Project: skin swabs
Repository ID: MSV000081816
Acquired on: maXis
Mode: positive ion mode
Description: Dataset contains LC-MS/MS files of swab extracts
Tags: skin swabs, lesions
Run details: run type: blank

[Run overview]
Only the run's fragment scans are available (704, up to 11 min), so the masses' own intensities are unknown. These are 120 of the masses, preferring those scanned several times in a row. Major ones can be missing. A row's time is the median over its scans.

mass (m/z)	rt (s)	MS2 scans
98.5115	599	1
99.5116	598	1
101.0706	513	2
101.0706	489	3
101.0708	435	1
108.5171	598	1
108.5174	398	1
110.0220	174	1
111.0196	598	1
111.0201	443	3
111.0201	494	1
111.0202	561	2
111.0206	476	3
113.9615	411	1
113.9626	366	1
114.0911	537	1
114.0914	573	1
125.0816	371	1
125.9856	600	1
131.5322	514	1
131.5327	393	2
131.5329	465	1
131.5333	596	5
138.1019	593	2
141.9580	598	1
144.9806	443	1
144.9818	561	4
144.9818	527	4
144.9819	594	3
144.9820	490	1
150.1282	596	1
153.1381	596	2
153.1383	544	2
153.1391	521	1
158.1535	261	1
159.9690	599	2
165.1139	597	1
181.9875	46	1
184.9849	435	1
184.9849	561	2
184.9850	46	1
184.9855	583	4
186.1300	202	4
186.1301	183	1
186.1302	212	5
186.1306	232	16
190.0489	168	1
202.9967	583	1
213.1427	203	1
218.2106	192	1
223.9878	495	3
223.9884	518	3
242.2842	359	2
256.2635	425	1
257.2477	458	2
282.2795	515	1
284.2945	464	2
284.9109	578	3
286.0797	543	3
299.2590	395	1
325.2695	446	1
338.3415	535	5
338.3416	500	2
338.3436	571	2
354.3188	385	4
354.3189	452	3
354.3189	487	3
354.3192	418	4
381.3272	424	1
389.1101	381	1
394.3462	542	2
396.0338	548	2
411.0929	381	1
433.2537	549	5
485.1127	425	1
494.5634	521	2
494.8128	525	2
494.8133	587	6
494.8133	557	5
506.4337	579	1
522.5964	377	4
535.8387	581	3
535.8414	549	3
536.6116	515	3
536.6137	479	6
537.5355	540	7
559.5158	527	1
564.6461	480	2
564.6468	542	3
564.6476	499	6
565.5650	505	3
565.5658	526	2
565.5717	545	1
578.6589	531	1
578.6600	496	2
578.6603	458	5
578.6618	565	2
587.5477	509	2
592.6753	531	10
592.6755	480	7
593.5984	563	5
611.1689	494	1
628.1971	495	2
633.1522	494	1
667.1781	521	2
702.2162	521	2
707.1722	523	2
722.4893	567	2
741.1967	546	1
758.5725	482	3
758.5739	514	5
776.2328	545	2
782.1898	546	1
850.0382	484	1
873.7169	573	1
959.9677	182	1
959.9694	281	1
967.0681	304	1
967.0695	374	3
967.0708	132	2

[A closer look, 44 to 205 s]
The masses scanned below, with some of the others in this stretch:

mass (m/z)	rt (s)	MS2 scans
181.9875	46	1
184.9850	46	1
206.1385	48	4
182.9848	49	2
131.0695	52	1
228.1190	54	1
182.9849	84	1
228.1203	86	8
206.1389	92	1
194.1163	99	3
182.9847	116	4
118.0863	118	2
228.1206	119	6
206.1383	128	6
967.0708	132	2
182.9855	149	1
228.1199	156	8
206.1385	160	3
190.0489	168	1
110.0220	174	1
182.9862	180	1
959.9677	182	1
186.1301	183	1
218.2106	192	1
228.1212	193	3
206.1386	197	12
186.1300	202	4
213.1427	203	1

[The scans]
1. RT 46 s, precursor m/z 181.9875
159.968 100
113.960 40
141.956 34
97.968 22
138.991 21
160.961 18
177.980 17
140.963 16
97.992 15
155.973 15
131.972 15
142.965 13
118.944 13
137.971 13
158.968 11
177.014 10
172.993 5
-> Reads as inorganic or metal-containing ion. A better scan would help confirm this.

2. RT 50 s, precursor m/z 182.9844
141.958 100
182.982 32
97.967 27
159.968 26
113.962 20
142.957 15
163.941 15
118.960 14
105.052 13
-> Reads as inorganic or metal-containing ion.

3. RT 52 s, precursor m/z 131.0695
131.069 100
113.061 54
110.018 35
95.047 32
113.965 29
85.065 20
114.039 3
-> Likely formula C6H10O3 ([M+H]+, ion C6H11O3+).
Ranked candidates for C6H10O3 [M+H]+:
5-hydroxy-6-methyloxan-2-one, CC1OC(=O)CCC1O: 0.08
Mevalolactone, CC1(O)CCOC(=O)C1: 0.07
5-(hydroxymethyl)-3-methyloxolan-2-one, CC1CC(CO)OC1=O: 0.06
4-Acetylbutyric acid, CC(=O)CCCC(=O)O: 0.04
other: 0.75
Peak formulas, by exact mass:
85.065 C5H9O+ (CH2O2 lost)
95.047 C6H7O+ (2 H2O lost)
113.061 C6H9O2+ (H2O lost)
131.069 C6H11O3+ precursor

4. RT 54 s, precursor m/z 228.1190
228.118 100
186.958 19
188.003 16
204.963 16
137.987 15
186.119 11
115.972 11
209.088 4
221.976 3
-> Best ion formula, uncertain: C9H19NNaO4+. Another ion of the same compound would help confirm this.

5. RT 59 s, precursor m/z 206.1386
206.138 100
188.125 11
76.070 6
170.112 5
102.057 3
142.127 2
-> Composition C9H20NO4+; not identified further.

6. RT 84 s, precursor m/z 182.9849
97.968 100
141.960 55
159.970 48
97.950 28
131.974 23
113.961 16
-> Likely iron adduct ion: FeC5H7N2O2+.

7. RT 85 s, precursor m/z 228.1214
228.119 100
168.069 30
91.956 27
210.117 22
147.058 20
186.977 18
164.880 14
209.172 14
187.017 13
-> Composition C9H19NNaO4+; not identified further. Another ion of the same compound would help confirm this. Some main peaks are unassigned, so the spectrum may be mixed.

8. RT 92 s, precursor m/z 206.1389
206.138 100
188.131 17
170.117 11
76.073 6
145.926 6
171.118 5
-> Composition C9H20NO4+; not identified further.

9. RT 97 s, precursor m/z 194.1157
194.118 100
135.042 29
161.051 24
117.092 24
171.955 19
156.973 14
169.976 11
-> Best ion formula, uncertain: C11H16NO2+. A better scan would help confirm this.

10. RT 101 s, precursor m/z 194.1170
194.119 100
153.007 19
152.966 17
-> Best ion formula, uncertain: C11H16NO2+. A better scan would help confirm this.

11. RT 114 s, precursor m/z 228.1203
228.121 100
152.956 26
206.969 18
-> Best ion formula, uncertain: C11H18NO4+. A better scan would help confirm this.

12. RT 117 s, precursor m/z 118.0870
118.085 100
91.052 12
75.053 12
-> Best ion formula, uncertain: C5H12NO2+. A better scan would help confirm this.

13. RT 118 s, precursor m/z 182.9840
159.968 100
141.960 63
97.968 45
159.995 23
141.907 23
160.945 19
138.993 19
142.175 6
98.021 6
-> Reads as inorganic or metal-containing ion. A better scan would help confirm this.

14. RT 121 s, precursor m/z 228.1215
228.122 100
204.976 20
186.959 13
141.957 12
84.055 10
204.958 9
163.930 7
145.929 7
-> Best ion formula, uncertain: C11H18NO4+. A better scan would help confirm this.

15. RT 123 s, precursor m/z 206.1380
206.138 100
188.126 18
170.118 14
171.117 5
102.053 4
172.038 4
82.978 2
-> Best structure, with high confidence: Dexpanthenol, CC(C)(CO)C(O)C(=O)NCCCO (C9H19NO4, [M+H]+). Likely class: Fatty Acyls.
Ranked candidates for C9H19NO4 [M+H]+:
Dexpanthenol, CC(C)(CO)C(O)C(=O)NCCCO: 0.90
other: 0.10
Peak formulas, by exact mass:
102.053 C4H8NO2+
170.118 C9H16NO2+ (2 H2O lost)
188.126 C9H18NO3+ (H2O lost)
206.138 C9H20NO4+ precursor

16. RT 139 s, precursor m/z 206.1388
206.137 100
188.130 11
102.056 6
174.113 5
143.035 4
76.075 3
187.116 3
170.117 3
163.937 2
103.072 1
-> Tentatively Dexpanthenol, CC(C)(CO)C(O)C(=O)NCCCO (C9H19NO4, [M+H]+).
Ranked candidates for C9H19NO4 [M+H]+:
Dexpanthenol, CC(C)(CO)C(O)C(=O)NCCCO: 0.56
other: 0.44
Peak formulas, by exact mass:
76.075 C3H10NO+
102.056 C4H8NO2+
170.117 C9H16NO2+ (2 H2O lost)
174.113 C8H16NO3+ (CH4O lost)
188.130 C9H18NO3+ (H2O lost)
206.137 C9H20NO4+ precursor

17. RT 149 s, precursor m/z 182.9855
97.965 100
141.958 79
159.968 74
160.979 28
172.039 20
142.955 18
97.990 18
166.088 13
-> Likely iron adduct ion: FeC5H7N2O2+.

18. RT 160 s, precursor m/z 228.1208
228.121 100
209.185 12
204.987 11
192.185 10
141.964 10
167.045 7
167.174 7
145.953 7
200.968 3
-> Best ion formula, uncertain: C11H18NO4+. A better scan would help confirm this.

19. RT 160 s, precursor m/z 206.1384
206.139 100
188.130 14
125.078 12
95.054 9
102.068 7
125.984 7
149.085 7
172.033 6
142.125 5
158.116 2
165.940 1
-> Composition C9H20NO4+; not identified further. A better scan would help confirm this.

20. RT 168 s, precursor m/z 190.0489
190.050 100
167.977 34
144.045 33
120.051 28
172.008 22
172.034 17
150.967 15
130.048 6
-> Best ion formula, uncertain: C10H8NO3+.

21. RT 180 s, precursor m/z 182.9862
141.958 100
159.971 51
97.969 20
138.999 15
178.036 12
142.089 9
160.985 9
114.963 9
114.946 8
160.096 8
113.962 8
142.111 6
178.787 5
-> Likely iron adduct ion: FeC5H7N2O2+.

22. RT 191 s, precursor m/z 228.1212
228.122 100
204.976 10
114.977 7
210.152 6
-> Best ion formula, uncertain: C11H18NO4+. A better scan would help confirm this.

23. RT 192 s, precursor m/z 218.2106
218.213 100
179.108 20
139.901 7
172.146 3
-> Best ion formula, uncertain: C12H28NO2+. A better scan would help confirm this.

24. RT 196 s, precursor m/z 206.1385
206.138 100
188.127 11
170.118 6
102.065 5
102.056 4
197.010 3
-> Likely formula C9H19NO4 ([M+H]+, ion C9H20NO4+).
Ranked candidates for C9H19NO4 [M+H]+:
Dexpanthenol, CC(C)(CO)C(O)C(=O)NCCCO: 0.32
other: 0.68
Peak formulas, by exact mass:
102.056 C4H8NO2+
170.118 C9H16NO2+ (2 H2O lost)
188.127 C9H18NO3+ (H2O lost)
206.138 C9H20NO4+ precursor

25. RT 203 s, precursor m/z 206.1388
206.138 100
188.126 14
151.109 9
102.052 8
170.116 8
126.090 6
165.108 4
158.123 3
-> Likely formula C9H19NO4 ([M+H]+, ion C9H20NO4+).
Ranked candidates for C9H19NO4 [M+H]+:
Dexpanthenol, CC(C)(CO)C(O)C(=O)NCCCO: 0.29
other: 0.71
Peak formulas, by exact mass:
126.090 C7H12NO+
170.116 C9H16NO2+ (2 H2O lost)
188.126 C9H18NO3+ (H2O lost)
206.138 C9H20NO4+ precursor

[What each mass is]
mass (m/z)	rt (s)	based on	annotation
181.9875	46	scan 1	probably an inorganic or metal-containing ion
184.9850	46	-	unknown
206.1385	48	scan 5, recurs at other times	probably C9H20NO4+ (perhaps background, or a peak's tail)
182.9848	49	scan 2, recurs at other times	probably an inorganic or metal-containing ion (perhaps background, or a peak's tail)
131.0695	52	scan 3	probably C6H10O3 [M+H]+
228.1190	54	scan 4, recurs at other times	tentatively C9H19NNaO4+ (perhaps background, or a peak's tail)
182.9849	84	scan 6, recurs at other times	probably an iron adduct ion (perhaps background, or a peak's tail)
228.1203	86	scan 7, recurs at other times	probably C9H19NNaO4+ (the spectrum may be mixed) (perhaps background, or a peak's tail)
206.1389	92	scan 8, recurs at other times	probably C9H20NO4+ (perhaps background, or a peak's tail)
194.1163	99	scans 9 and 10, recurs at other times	tentatively C11H16NO2+ (perhaps background, or a peak's tail)
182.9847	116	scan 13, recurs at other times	probably an inorganic or metal-containing ion (perhaps background, or a peak's tail)
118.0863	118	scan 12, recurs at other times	tentatively C5H12NO2+ (perhaps background, or a peak's tail)
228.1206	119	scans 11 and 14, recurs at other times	tentatively C11H18NO4+ (perhaps background, or a peak's tail)
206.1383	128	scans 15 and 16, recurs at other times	Dexpanthenol, C9H19NO4 [M+H]+ (perhaps background, or a peak's tail)
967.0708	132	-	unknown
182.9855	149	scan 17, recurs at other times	probably an iron adduct ion (perhaps background, or a peak's tail)
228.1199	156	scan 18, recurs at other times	tentatively C11H18NO4+ (perhaps background, or a peak's tail)
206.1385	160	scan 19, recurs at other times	probably C9H20NO4+ (perhaps background, or a peak's tail)
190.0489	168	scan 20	tentatively C10H8NO3+
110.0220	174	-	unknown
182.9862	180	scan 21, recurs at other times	probably an iron adduct ion (perhaps background, or a peak's tail)
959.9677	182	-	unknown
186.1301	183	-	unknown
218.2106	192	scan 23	tentatively C12H28NO2+
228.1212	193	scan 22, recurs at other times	tentatively C11H18NO4+ (perhaps background, or a peak's tail)
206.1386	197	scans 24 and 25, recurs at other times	probably C9H19NO4 [M+H]+ (perhaps background, or a peak's tail)
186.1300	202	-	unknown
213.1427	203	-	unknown